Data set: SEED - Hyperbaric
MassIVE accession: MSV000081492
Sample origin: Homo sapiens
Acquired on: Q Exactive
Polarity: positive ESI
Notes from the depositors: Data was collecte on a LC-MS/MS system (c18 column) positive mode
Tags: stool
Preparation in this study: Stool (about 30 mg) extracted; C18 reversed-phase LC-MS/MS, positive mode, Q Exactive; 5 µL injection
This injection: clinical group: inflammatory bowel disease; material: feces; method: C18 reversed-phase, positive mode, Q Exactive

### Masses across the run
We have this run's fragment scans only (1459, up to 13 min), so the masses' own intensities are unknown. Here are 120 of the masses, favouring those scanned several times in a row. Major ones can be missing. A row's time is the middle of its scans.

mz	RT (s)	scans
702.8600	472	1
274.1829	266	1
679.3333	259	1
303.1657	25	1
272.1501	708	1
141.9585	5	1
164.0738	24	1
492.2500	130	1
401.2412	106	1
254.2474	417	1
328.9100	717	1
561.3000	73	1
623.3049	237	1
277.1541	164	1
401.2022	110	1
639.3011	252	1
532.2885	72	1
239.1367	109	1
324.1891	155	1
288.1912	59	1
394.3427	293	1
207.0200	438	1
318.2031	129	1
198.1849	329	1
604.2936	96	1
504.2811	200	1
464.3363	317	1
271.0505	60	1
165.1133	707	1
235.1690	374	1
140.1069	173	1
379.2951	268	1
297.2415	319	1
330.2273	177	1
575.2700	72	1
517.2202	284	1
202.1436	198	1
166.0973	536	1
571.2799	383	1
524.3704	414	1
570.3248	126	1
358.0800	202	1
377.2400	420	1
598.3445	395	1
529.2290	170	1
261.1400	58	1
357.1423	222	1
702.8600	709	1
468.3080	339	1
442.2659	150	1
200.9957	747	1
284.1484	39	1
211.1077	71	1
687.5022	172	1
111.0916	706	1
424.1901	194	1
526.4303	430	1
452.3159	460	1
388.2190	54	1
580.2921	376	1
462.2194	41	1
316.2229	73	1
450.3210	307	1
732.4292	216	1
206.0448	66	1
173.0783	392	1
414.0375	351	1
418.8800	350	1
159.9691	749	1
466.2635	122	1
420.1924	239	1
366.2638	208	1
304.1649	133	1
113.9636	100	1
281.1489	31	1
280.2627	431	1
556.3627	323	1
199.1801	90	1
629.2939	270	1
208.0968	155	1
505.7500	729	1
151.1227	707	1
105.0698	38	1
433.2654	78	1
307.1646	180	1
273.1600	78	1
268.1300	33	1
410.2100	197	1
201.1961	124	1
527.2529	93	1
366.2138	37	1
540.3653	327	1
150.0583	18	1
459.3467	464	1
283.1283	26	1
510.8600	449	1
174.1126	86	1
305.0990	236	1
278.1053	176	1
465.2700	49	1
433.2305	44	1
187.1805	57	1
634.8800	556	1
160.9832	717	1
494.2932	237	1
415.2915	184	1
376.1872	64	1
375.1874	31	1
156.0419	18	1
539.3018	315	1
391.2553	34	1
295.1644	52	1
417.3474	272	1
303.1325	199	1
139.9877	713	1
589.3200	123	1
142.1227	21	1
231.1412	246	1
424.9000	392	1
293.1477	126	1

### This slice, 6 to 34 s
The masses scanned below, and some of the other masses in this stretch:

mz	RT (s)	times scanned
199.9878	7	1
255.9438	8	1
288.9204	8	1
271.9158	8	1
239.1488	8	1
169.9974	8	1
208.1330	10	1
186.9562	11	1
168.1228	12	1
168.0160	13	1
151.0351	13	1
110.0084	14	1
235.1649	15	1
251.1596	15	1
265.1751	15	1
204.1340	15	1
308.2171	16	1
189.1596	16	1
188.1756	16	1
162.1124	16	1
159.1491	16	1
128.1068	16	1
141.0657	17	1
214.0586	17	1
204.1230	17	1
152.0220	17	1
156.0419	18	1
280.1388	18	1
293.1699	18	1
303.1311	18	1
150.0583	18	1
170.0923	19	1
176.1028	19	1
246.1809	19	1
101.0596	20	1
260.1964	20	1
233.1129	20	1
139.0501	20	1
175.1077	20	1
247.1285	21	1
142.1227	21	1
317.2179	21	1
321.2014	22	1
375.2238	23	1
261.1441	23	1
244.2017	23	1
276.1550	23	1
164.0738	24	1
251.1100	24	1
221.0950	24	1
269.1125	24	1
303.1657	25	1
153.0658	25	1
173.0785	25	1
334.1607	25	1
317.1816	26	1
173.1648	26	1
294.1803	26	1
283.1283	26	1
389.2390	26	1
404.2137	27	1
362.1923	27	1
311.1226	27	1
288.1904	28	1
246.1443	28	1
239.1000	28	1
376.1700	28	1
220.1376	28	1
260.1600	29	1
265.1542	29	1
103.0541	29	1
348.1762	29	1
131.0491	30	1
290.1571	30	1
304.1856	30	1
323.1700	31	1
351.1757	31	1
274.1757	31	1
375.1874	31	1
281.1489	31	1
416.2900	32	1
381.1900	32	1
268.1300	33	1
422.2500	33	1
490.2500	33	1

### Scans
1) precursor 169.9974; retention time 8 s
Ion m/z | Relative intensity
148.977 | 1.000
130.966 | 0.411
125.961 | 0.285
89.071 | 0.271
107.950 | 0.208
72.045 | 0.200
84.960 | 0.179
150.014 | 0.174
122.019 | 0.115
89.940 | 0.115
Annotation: Likely inorganic or metal-containing ion. Estimated probability 0.80.

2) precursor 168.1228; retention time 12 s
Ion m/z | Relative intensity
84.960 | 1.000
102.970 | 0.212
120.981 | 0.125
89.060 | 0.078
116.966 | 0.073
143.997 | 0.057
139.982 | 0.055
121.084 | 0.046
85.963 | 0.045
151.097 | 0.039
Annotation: C6H18NO4+; most likely C6H14O4 as [M+NH4]+. No structure assigned. Some main peaks are unassigned, so the spectrum may be mixed.

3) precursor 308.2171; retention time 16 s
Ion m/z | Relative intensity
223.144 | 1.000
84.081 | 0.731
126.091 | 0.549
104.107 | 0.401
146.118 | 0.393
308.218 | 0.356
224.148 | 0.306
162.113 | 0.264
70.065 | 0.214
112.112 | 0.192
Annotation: Best ion formula, uncertain: C13H30N3O5+. This spectrum alone may not be enough to confirm it. Estimated probability 0.64.
Peaks: 308.218 = C13H30N3O5+ (precursor) | 223.144 = C12H19N2O2+ | 162.113 = C7H16NO3+ | 146.118 = C7H16NO2+ | 126.091 = C7H12NO+ | 112.112 = C7H14N+ | 104.107 = C5H14NO+ | 84.081 = C5H10N+ | 70.065 = C4H8N+

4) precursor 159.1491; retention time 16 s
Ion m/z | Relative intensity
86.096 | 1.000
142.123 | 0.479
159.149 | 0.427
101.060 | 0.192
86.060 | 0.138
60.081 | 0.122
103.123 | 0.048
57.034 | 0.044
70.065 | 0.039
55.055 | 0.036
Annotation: C3:0 Cadaverine, C8H18N2O, [M+H]+, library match (level 2). SMILES CCC(=O)NCCCCCN No standard was run, so an isomer is possible.
Peaks: 159.149 = C8H19N2O+ (precursor) | 142.123 = C8H16NO+ | 103.123 = C5H15N2+ (piece *NCCCCCN) | 86.096 = C5H12N+ (piece *CCCCCN) | 86.060 = C4H8NO+ (piece *CNC(=O)CC) | 70.065 = C4H8N+ | 60.081 = C3H10N+ | 57.034 = C3H5O+ | 55.055 = C4H7+

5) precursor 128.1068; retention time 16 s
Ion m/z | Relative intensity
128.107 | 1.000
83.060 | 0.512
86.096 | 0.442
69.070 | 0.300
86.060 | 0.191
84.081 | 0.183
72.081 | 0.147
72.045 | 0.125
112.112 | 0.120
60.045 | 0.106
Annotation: Composition C7H14NO+; not identified further. Estimated probability 0.97.
Peaks: 128.107 = C7H14NO+ (precursor) | 86.096 = C5H12N+ | 86.060 = C4H8NO+ | 84.081 = C5H10N+ | 72.081 = C4H10N+ | 72.045 = C3H6NO+ | 69.070 = C5H9+ | 60.045 = C2H6NO+

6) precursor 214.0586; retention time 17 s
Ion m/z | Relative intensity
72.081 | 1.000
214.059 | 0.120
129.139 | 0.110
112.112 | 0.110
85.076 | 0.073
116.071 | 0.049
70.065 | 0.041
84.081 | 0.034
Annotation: Tentatively Citrulline, NC(=O)NCCCC(N)C(=O)O (C6H13N3O3, [M+K]+). Another ion of the same compound would help confirm this. Estimated probability 0.56.
Peaks: 214.059 = C6H13KN3O3+ (precursor) | 116.071 = C5H10NO2+ | 85.076 = C4H9N2+ | 72.081 = C4H10N+ | 70.065 = C4H8N+

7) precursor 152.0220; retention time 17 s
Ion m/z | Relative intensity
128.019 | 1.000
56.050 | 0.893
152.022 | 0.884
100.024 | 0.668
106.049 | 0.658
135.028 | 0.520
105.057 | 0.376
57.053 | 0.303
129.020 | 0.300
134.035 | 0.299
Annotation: Unassigned.

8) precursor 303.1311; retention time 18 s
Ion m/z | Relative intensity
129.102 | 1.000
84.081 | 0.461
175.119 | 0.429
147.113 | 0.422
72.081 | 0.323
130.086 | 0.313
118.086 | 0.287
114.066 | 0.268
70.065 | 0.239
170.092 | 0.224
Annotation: C11H24KN2O5+; most likely C11H24N2O5 as [M+K]+. No structure assigned. Another ion of the same compound would help confirm this. Estimated probability 0.83.
Peaks: 147.113 = C6H15N2O2+ | 130.086 = C6H12NO2+ | 129.102 = C6H13N2O+ | 118.086 = C5H12NO2+ | 84.081 = C5H10N+ | 72.081 = C4H10N+ | 70.065 = C4H8N+

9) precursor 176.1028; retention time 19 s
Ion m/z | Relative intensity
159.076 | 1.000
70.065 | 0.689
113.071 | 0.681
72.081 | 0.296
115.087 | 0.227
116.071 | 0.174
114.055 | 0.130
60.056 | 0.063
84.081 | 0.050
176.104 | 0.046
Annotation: Elutes with scan 6, and the two masses fit one molecule, C6H13N3O3, as [M+K]+ there and [M+H]+ here. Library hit: Citrulline; C6H13N3O3; [M+H]+; NC(=O)NCCCC(N)C(=O)O. Isomers are not excluded. Class: Organic acids and derivatives / Carboxylic acids and derivatives.
Peaks: 176.104 = C6H14N3O3+ (precursor) | 159.076 = C6H11N2O3+ | 116.071 = C5H10NO2+ (piece *CCCC(N)C(=O)O) | 115.087 = C5H11N2O+ | 114.055 = C5H8NO2+ | 113.071 = C5H9N2O+ | 70.065 = C4H8N+

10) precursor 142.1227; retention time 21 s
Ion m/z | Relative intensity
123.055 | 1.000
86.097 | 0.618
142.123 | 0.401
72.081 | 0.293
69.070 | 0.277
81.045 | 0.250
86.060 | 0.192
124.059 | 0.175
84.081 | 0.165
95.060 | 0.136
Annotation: Elutes with scan 4, and together they fit one molecule, C8H18N2O, as [M+H]+ there and [M+H-NH3]+ here. The ion is then C8H16NO+.
Peaks: 142.123 = C8H16NO+ (precursor) | 86.097 = C5H12N+ | 86.060 = C4H8NO+ | 84.081 = C5H10N+ | 72.081 = C4H10N+ | 69.070 = C5H9+

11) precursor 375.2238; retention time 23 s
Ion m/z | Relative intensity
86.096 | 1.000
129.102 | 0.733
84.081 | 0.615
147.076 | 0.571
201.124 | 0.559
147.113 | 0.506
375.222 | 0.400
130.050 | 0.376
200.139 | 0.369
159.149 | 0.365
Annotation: By mass alone: 159.149 C8H19N2O+, 147.113 C6H15N2O2+, 147.076 C5H11N2O3+, 130.050 C5H8NO3+, 129.102 C6H13N2O+, 86.096 C5H12N+, 84.081 C5H10N+. Often a marker: 86.096 (leucine or isoleucine immonium), 84.081 (lysine or pipecolate immonium); isomers are possible. Ranked ion formulas (unconfirmed): C16H31N4O6+ 0.44.

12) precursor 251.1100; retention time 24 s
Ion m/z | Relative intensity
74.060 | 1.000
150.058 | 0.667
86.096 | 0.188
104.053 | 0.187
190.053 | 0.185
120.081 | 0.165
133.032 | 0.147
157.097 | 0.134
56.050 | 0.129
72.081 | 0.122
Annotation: By mass alone: 157.097 C7H13N2O2+, 86.096 C5H12N+, 74.060 C3H8NO+, 72.081 C4H10N+, 56.050 C3H6N+. Often a marker: 86.096 (leucine or isoleucine immonium); isomers are possible.

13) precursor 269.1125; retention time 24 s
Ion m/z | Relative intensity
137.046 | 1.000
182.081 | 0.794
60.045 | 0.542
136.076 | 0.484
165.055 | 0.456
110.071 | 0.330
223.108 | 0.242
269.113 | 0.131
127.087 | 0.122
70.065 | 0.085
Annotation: Tentatively Ser-Tyr, NC(CO)C(=O)NC(Cc1ccc(O)cc1)C(=O)O or a related isomer (C12H16N2O5, [M+H]+). Estimated probability 0.55. Class: Carboxylic acids and derivatives.
Peaks: 269.113 = C12H17N2O5+ (precursor) | 223.108 = C11H15N2O3+ | 182.081 = C9H12NO3+ | 165.055 = C9H9O3+ | 136.076 = C8H10NO+ | 127.087 = C6H11N2O+ | 70.065 = C4H8N+ | 60.045 = C2H6NO+

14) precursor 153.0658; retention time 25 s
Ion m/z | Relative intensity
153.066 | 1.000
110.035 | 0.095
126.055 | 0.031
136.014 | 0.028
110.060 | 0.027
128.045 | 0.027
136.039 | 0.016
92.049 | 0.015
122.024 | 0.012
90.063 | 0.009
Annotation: Composition C7H9N2O2+; not identified further.

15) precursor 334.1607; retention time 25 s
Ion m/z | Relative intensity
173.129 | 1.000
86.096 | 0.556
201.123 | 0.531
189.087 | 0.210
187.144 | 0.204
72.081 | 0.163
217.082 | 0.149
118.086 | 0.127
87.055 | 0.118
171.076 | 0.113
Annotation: C13H24N3O7+; most likely C13H23N3O7 as [M+H]+. No structure assigned. Estimated probability 0.97. Class: Polypeptides.
Peaks: 217.082 = C8H13N2O5+ | 201.123 = C9H17N2O3+ | 189.087 = C7H13N2O4+ | 187.144 = C9H19N2O2+ | 173.129 = C8H17N2O2+ | 171.076 = C7H11N2O3+ | 118.086 = C5H12NO2+ | 87.055 = C3H7N2O+ | 86.096 = C5H12N+ | 72.081 = C4H10N+
Chance of each structure for C13H23N3O7 [M+H]+: 11% Ser-Leu-Asp, CC(C)CC(NC(=O)C(N)CO)C(=O)NC(CC(=O)O)C(=O)O | 3% Ser-Ile-Asp, CCC(C)C(NC(=O)C(N)CO)C(=O)NC(CC(=O)O)C(=O)O | 86% not listed

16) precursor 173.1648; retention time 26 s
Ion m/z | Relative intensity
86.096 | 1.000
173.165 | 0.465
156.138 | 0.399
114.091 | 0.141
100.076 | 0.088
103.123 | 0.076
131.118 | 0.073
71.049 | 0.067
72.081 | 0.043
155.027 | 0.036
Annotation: Composition C9H21N2O+; not identified further. Estimated probability 1.00. Class: Carboximidic acids and derivatives.
Peaks: 173.165 = C9H21N2O+ (precursor) | 156.138 = C9H18NO+ | 131.118 = C6H15N2O+ | 114.091 = C6H12NO+ | 103.123 = C5H15N2+ | 100.076 = C5H10NO+ | 86.096 = C5H12N+ | 72.081 = C4H10N+ | 71.049 = C4H7O+

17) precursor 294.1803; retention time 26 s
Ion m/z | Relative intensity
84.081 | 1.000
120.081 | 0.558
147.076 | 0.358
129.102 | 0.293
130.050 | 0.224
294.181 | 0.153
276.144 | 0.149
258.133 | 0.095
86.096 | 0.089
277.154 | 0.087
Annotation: Composition C15H24N3O3+; not identified further. Estimated probability 1.00. Class: Carboxylic acids and derivatives.
Peaks: 294.181 = C15H24N3O3+ (precursor) | 277.154 = C15H21N2O3+ | 147.076 = C5H11N2O3+ | 130.050 = C5H8NO3+ | 129.102 = C6H13N2O+ | 120.081 = C8H10N+ | 86.096 = C5H12N+ | 84.081 = C5H10N+

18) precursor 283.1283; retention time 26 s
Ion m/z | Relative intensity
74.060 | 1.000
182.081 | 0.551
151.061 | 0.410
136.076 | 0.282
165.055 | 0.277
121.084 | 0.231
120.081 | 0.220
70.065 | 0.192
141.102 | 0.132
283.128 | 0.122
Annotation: Likely Thr-Tyr, CC(O)C(N)C(=O)NC(Cc1ccc(O)cc1)C(=O)O or a close isomer (C13H18N2O5, [M+H]+). Estimated probability 0.73. Class: Carboxylic acids and derivatives.
Peaks: 283.128 = C13H19N2O5+ (precursor) | 182.081 = C9H12NO3+ | 165.055 = C9H9O3+ | 141.102 = C7H13N2O+ | 136.076 = C8H10NO+ | 120.081 = C8H10N+ | 74.060 = C3H8NO+ | 70.065 = C4H8N+

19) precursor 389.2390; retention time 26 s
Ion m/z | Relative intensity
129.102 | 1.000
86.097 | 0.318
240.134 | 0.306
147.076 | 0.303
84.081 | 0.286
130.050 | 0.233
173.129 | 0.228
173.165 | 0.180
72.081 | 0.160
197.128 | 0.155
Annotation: Tentatively Lys-Glu-Ile, CCC(C)C(NC(=O)C(CCC(=O)O)NC(=O)C(N)CCCCN)C(=O)O or a related isomer (C17H32N4O6, [M+H]+). Estimated probability 0.51. Class: Polypeptides.
Peaks: 240.134 = C11H18N3O3+ | 197.128 = C10H17N2O2+ | 173.165 = C9H21N2O+ | 173.129 = C8H17N2O2+ | 147.076 = C5H11N2O3+ | 130.050 = C5H8NO3+ | 129.102 = C6H13N2O+ | 86.097 = C5H12N+ | 84.081 = C5H10N+ | 72.081 = C4H10N+

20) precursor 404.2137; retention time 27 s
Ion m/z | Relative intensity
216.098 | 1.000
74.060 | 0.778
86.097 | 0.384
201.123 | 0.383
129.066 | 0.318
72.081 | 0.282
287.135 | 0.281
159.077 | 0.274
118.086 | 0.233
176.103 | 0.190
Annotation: C16H30N5O7+; most likely C16H29N5O7 as [M+H]+. No structure assigned. Estimated probability 0.98. Class: Carboxylic acids and derivatives.
Peaks: 287.135 = C11H19N4O5+ | 216.098 = C8H14N3O4+ | 201.123 = C9H17N2O3+ | 176.103 = C6H14N3O3+ | 159.077 = C6H11N2O3+ | 129.066 = C5H9N2O2+ | 118.086 = C5H12NO2+ | 86.097 = C5H12N+ | 74.060 = C3H8NO+ | 72.081 = C4H10N+
Chance of each structure for C16H29N5O7 [M+H]+: 20% CC(NC(=O)C(CC(N)=O)NC(=O)C(N)C(C)O)C(=O)NC(C(=O)O)C(C)C (in silico) | 80% not listed

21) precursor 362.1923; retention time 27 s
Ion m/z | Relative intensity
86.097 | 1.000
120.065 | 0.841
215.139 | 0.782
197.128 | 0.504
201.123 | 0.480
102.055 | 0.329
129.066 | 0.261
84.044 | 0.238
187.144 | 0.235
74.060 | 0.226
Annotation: C15H28N3O7+; most likely C15H27N3O7 as [M+H]+. No structure assigned. Estimated probability 0.95. Class: Polypeptides.
Peaks: 215.139 = C10H19N2O3+ | 201.123 = C9H17N2O3+ | 197.128 = C10H17N2O2+ | 187.144 = C9H19N2O2+ | 129.066 = C5H9N2O2+ | 120.065 = C4H10NO3+ | 102.055 = C4H8NO2+ | 86.097 = C5H12N+ | 84.044 = C4H6NO+ | 74.060 = C3H8NO+
Chance of each structure for C15H27N3O7 [M+H]+: 12% Leu-Thr-Glu, CC(C)CC(N)C(=O)NC(C(=O)NC(CCC(=O)O)C(=O)O)C(C)O | 9% Ile-Thr-Glu, CCC(C)C(N)C(=O)NC(C(=O)NC(CCC(=O)O)C(=O)O)C(C)O | 79% not listed

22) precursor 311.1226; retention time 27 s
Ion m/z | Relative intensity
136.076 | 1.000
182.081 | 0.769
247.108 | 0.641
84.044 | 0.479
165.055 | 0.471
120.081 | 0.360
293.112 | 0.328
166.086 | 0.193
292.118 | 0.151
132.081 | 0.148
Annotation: Tentative: alpha-Glutamyl-Tyrosine (C14H18N2O6, [M+H]+), O=C(NC(Cc1ccc(O)cc1)C(=O)O)C(N)CCC(=O)O, or a close isomer. Belongs to Organic acids and derivatives > Carboxylic acids and derivatives.
Peaks: 293.112 = C14H17N2O5+ | 247.108 = C13H15N2O3+ | 182.081 = C9H12NO3+ | 166.086 = C9H12NO2+ | 165.055 = C9H9O3+ | 136.076 = C8H10NO+ | 120.081 = C8H10N+ | 84.044 = C4H6NO+

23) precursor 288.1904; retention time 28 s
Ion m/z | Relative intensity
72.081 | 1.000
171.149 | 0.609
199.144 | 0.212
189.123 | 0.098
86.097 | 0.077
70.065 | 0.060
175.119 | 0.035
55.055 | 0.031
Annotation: C13H26N3O4+; most likely C13H25N3O4 as [M+H]+. No structure assigned. Estimated probability 0.99. Class: Polypeptides.
Peaks: 199.144 = C10H19N2O2+ | 189.123 = C8H17N2O3+ | 171.149 = C9H19N2O+ | 86.097 = C5H12N+ | 72.081 = C4H10N+ | 70.065 = C4H8N+
Chance of each structure for C13H25N3O4 [M+H]+: 27% Val-Val-Ala, CC(NC(=O)C(NC(=O)C(N)C(C)C)C(C)C)C(=O)O | 7% Val-Ala-Val, CC(NC(=O)C(N)C(C)C)C(=O)NC(C(=O)O)C(C)C | 66% not listed

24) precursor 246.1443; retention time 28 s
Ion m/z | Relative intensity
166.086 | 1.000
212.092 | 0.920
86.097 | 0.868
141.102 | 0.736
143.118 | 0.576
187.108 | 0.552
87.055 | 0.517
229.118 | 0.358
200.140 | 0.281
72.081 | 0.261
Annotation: C10H20N3O4+; most likely C10H19N3O4 as [M+H]+. No structure assigned. Estimated probability 0.97. Class: Carboxylic acids and derivatives.
Peaks: 229.118 = C10H17N2O4+ | 200.140 = C9H18N3O2+ | 187.108 = C8H15N2O3+ | 166.086 = C9H12NO2+ | 143.118 = C7H15N2O+ | 141.102 = C7H13N2O+ | 87.055 = C3H7N2O+ | 86.097 = C5H12N+ | 72.081 = C4H10N+
Chance of each structure for C10H19N3O4 [M+H]+: 18% Asparaginyl-Isoleucine, CCC(C)C(NC(=O)C(N)CC(N)=O)C(=O)O | 4% Asn-Leu, CC(C)CC(NC(=O)C(N)CC(N)=O)C(=O)O | 78% not listed

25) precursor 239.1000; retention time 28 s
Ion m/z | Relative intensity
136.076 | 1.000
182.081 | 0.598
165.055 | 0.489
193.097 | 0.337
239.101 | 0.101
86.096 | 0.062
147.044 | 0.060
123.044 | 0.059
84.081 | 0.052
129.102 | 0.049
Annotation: C9H16N2NaO4+; most likely C9H16N2O4 as [M+Na]+. No structure assigned. Another ion of the same compound would help confirm this. Estimated probability 0.73.
Peaks: 239.101 = C9H16N2NaO4+ (precursor) | 182.081 = C9H12NO3+ | 165.055 = C9H9O3+ | 147.044 = C9H7O2+ | 136.076 = C8H10NO+ | 129.102 = C6H13N2O+ | 123.044 = C7H7O2+ | 86.096 = C5H12N+ | 84.081 = C5H10N+

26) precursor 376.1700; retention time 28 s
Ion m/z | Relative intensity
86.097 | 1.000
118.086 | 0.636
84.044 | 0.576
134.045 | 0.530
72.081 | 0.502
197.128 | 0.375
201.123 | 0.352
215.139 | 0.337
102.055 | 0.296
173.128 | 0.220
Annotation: C15H26N3O8+; most likely C15H25N3O8 as [M+H]+. No structure assigned. Estimated probability 0.95.
Peaks: 215.139 = C10H19N2O3+ | 201.123 = C9H17N2O3+ | 197.128 = C10H17N2O2+ | 173.128 = C8H17N2O2+ | 134.045 = C4H8NO4+ | 118.086 = C5H12NO2+ | 102.055 = C4H8NO2+ | 86.097 = C5H12N+ | 84.044 = C4H6NO+ | 72.081 = C4H10N+

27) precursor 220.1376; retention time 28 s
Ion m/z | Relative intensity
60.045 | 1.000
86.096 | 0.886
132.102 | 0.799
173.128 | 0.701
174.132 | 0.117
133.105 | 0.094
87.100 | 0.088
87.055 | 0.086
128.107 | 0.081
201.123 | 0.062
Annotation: Tentatively Leu-Ser, CC(C)CC(N)C(=O)NC(CO)C(=O)O or a related isomer (C9H18N2O4, [M+H]+). Estimated probability 0.51. Class: Carboxylic acids and derivatives. The selected precursor is its M+1 isotope peak.

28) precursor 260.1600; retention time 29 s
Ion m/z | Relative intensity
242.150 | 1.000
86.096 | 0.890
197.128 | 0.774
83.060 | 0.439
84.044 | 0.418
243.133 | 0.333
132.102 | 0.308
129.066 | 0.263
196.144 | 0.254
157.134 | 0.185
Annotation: C11H22N3O4+; most likely C11H21N3O4 as [M+H]+. No structure assigned. Estimated probability 1.00. Class: Carboxylic acids and derivatives.
Peaks: 243.133 = C11H19N2O4+ | 242.150 = C11H20N3O3+ | 197.128 = C10H17N2O2+ | 196.144 = C10H18N3O+ | 157.134 = C8H17N2O+ | 132.102 = C6H14NO2+ | 129.066 = C5H9N2O2+ | 86.096 = C5H12N+ | 84.044 = C4H6NO+ | 83.060 = C4H7N2+
Chance of each structure for C11H21N3O4 [M+H]+: 10% Gln-Ile, CCC(C)C(NC(=O)C(N)CCC(N)=O)C(=O)O | 6% Gln-Leu, CC(C)CC(NC(=O)C(N)CCC(N)=O)C(=O)O | 84% not listed

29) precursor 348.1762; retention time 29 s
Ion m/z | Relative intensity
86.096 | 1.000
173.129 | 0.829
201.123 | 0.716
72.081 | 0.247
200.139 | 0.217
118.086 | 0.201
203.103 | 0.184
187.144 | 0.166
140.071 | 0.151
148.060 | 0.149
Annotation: C14H26N3O7+; most likely C14H25N3O7 as [M+H]+. No structure assigned. Estimated probability 0.95. Class: Polypeptides.
Peaks: 203.103 = C8H15N2O4+ | 201.123 = C9H17N2O3+ | 200.139 = C9H18N3O2+ | 187.144 = C9H19N2O2+ | 173.129 = C8H17N2O2+ | 148.060 = C5H10NO4+ | 140.071 = C7H10NO2+ | 118.086 = C5H12NO2+ | 86.096 = C5H12N+ | 72.081 = C4H10N+
Chance of each structure for C14H25N3O7 [M+H]+: 17% Leu-Ser-Glu, CC(C)CC(N)C(=O)NC(CO)C(=O)NC(CCC(=O)O)C(=O)O | 83% not listed

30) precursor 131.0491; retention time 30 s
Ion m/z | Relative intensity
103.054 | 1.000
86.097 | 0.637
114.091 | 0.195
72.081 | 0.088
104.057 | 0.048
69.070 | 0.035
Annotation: Losses from the precursor: CO to 103.054. By mass alone: 103.054 C8H7+.

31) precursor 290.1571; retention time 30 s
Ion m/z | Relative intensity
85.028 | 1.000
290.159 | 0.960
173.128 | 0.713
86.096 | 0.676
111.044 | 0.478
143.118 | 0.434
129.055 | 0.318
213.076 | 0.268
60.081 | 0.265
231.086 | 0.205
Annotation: C13H24NO6+; most likely C13H23NO6 as [M+H]+. No structure assigned. Estimated probability 0.70.
Peaks: 290.159 = C13H24NO6+ (precursor) | 231.086 = C10H15O6+ | 213.076 = C10H13O5+ | 129.055 = C6H9O3+ | 111.044 = C6H7O2+ | 86.096 = C5H12N+ | 85.028 = C4H5O2+ | 60.081 = C3H10N+

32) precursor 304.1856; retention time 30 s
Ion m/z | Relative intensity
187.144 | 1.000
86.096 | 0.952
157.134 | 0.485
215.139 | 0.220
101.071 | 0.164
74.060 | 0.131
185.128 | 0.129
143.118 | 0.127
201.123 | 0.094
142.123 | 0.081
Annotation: C13H26N3O5+; most likely C13H25N3O5 as [M+H]+. No structure assigned. Estimated probability 0.98. Class: Polypeptides.
Peaks: 215.139 = C10H19N2O3+ | 201.123 = C9H17N2O3+ | 187.144 = C9H19N2O2+ | 185.128 = C9H17N2O2+ | 157.134 = C8H17N2O+ | 143.118 = C7H15N2O+ | 142.123 = C8H16NO+ | 101.071 = C4H9N2O+ | 86.096 = C5H12N+ | 74.060 = C3H8NO+
Chance of each structure for C13H25N3O5 [M+H]+: 11% Leu-Ala-Thr, CC(C)CC(N)C(=O)NC(C)C(=O)NC(C(=O)O)C(C)O | 89% not listed

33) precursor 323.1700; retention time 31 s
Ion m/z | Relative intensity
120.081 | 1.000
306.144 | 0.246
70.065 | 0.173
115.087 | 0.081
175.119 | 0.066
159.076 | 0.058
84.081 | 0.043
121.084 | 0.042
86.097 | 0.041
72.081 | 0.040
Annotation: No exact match. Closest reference: 2-(2-amino-3-phenylpropanamido)-5-carbamimidamidopentanoic acid, NC(N)=NCCCC(NC(=O)C(N)Cc1ccccc1)C(=O)O ([M+H]+ 322.1874), shifted by +0.9840 (+O -HN). So [M+H]+ of C15H22N4O4. Treat the relationship as a lead only.
Peaks: 306.144 = C15H20N3O4+ | 175.119 = C6H15N4O2+ | 159.076 = C6H11N2O3+ | 120.081 = C8H10N+ | 115.087 = C5H11N2O+ | 72.081 = C4H10N+ | 70.065 = C4H8N+

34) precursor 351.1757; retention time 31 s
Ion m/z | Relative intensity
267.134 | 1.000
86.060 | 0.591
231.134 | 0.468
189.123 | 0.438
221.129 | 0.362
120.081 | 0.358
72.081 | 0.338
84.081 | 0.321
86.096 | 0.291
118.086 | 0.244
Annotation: C14H27N2O8+; most likely C14H26N2O8 as [M+H]+. No structure assigned. Estimated probability 0.90. Class: Carboxylic acids and derivatives.
Peaks: 267.134 = C13H19N2O4+ | 231.134 = C10H19N2O4+ | 221.129 = C12H17N2O2+ | 189.123 = C8H17N2O3+ | 120.081 = C8H10N+ | 118.086 = C5H12NO2+ | 86.096 = C5H12N+ | 86.060 = C4H8NO+ | 84.081 = C5H10N+ | 72.081 = C4H10N+

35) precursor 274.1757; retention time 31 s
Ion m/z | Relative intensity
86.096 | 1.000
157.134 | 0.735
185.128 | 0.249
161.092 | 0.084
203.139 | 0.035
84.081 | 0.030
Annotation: C12H24N3O4+; most likely C12H23N3O4 as [M+H]+. No structure assigned. Estimated probability 0.98. Class: Polypeptides.
Peaks: 185.128 = C9H17N2O2+ | 161.092 = C6H13N2O3+ | 157.134 = C8H17N2O+ | 86.096 = C5H12N+
Chance of each structure for C12H23N3O4 [M+H]+: 15% Ile-Ala-Ala, CCC(C)C(N)C(=O)NC(C)C(=O)NC(C)C(=O)O | 11% Leu-Ala-Ala, CC(C)CC(N)C(=O)NC(C)C(=O)NC(C)C(=O)O | 74% not listed

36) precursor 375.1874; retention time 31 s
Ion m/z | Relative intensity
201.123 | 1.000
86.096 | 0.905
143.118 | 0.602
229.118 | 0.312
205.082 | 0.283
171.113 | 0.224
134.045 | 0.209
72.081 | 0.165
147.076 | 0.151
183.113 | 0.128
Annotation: C15H27N4O7+; most likely C15H26N4O7 as [M+H]+. No structure assigned. Estimated probability 0.93. Class: Polypeptides.
Peaks: 229.118 = C10H17N2O4+ | 205.082 = C7H13N2O5+ | 201.123 = C9H17N2O3+ | 183.113 = C9H15N2O2+ | 171.113 = C8H15N2O2+ | 147.076 = C5H11N2O3+ | 143.118 = C7H15N2O+ | 134.045 = C4H8NO4+ | 86.096 = C5H12N+ | 72.081 = C4H10N+

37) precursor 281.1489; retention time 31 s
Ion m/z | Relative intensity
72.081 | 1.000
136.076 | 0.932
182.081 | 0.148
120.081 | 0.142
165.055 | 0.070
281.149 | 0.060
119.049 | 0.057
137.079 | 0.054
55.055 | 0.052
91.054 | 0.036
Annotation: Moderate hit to Val-Tyr, CC(C)C(N)C(=O)NC(Cc1ccc(O)cc1)C(=O)O; C14H20N2O4 as [M+H]+. The formula is firmer than the structure. Could also be Tyrosyl-Valine (CC(C)C(NC(=O)C(N)Cc1ccc(O)cc1)C(=O)O). Class: Organic acids and derivatives > Carboxylic acids and derivatives.
Peaks: 281.149 = C14H21N2O4+ (precursor) | 182.081 = C9H12NO3+ | 165.055 = C9H9O3+ | 136.076 = C8H10NO+ | 119.049 = C8H7O+ | 91.054 = C7H7+ | 72.081 = C4H10N+ | 55.055 = C4H7+

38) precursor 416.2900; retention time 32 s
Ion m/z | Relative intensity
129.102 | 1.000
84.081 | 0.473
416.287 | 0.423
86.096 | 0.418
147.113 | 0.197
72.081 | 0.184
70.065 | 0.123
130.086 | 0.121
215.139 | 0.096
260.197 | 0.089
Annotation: Ranked ion formulas (unconfirmed): C24H38N3O3+ 0.79. Top candidate: [M+H]+ of C24H37N3O3. Under C24H38N3O3+: fragments: 260.197 C12H26N3O3+, 215.139 C10H19N2O3+, 147.113 C6H15N2O2+, 130.086 C6H12NO2+, 129.102 C6H13N2O+, 86.096 C5H12N+, 84.081 C5H10N+, 72.081 C4H10N+, 70.065 C4H8N+.

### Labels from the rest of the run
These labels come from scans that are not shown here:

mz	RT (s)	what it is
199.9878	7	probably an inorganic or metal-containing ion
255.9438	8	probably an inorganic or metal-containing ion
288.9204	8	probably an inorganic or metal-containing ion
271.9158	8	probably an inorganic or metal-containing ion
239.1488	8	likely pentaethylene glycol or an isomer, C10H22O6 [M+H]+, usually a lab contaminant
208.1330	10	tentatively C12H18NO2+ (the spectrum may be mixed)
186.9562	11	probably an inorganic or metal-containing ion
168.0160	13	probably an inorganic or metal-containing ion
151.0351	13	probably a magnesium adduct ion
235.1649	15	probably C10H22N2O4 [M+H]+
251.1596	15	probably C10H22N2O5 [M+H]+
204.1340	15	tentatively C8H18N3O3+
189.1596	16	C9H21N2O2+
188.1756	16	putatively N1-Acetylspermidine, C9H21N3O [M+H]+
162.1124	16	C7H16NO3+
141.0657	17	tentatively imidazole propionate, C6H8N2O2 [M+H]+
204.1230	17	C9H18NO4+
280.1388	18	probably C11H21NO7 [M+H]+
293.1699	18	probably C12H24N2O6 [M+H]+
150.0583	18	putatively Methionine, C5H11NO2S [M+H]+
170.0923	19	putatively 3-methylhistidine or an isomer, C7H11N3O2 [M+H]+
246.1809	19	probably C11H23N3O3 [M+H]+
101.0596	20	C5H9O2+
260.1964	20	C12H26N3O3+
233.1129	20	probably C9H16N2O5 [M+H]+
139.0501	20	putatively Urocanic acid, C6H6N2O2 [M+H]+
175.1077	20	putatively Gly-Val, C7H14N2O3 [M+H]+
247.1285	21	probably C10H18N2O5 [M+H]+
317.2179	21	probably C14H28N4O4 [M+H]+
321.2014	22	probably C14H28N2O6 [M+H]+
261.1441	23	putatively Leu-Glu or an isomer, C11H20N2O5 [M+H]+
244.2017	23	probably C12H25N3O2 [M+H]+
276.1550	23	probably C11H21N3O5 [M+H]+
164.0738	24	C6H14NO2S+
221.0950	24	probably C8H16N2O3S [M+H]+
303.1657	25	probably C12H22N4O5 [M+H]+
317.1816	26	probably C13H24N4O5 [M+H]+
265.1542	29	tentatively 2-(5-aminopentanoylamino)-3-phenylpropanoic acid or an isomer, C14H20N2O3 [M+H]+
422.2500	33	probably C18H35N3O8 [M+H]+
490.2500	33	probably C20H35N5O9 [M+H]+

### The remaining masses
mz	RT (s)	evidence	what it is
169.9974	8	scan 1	probably an inorganic or metal-containing ion
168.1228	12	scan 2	probably C6H14O4 [M+NH4]+ (the spectrum may be mixed)
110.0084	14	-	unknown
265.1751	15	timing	probably [M+H]+ of the molecule that gives 303.1311 (C11H24N2O5)
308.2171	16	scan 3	tentatively C13H30N3O5+
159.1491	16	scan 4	putatively C3:0 Cadaverine, C8H18N2O [M+H]+
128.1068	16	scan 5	C7H14NO+
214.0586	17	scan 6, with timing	probably [M+K]+ of the molecule that gives 176.1028 (putatively Citrulline)
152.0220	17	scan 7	unknown
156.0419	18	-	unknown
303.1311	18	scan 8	probably C11H24N2O5 [M+K]+
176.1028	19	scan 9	putatively Citrulline, C6H13N3O3 [M+H]+
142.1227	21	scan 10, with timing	probably [M+H-NH3]+ of the molecule that gives 159.1491 (putatively C3:0 Cadaverine)
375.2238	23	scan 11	unknown
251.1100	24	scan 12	unknown
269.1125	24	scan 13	tentatively Ser-Tyr or an isomer, C12H16N2O5 [M+H]+
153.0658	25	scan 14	probably C7H9N2O2+
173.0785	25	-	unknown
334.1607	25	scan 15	probably C13H23N3O7 [M+H]+
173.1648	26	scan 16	C9H21N2O+
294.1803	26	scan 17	C15H24N3O3+
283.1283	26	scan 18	likely Thr-Tyr or an isomer, C13H18N2O5 [M+H]+
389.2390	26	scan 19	tentatively Lys-Glu-Ile or an isomer, C17H32N4O6 [M+H]+
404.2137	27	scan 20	probably C16H29N5O7 [M+H]+
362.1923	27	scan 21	probably C15H27N3O7 [M+H]+
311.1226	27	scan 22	tentatively alpha-Glutamyl-Tyrosine or an isomer, C14H18N2O6 [M+H]+
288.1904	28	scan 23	probably C13H25N3O4 [M+H]+
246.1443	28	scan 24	probably C10H19N3O4 [M+H]+
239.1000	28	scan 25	probably C9H16N2O4 [M+Na]+
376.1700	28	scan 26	probably C15H25N3O8 [M+H]+
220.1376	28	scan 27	perhaps an isotope peak of C9H19N2O4+
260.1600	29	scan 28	probably C11H21N3O4 [M+H]+
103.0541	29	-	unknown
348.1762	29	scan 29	probably C14H25N3O7 [M+H]+
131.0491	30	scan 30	unknown
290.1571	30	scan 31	probably C13H23NO6 [M+H]+
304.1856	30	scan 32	probably C13H25N3O5 [M+H]+
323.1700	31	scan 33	probably C15H22N4O4 [M+H]+
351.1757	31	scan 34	probably C14H26N2O8 [M+H]+
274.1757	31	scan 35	probably C12H23N3O4 [M+H]+
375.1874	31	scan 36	probably C15H26N4O7 [M+H]+
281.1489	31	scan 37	tentatively Val-Tyr or an isomer, C14H20N2O4 [M+H]+
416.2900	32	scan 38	unknown
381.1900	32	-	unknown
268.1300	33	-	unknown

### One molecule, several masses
- At 16 s, 2 masses probably come from one molecule, putatively C3:0 Cadaverine (C8H18N2O): 159.1491 [M+H]+ and 142.1227 [M+H-NH3]+.
- At 18 s, 2 masses probably come from one molecule, C11H24N2O5: 303.1311 [M+K]+ and 265.1751 [M+H]+.
- At 19 s, 2 masses probably come from one molecule, putatively Citrulline (C6H13N3O3): 176.1028 [M+H]+ and 214.0586 [M+K]+.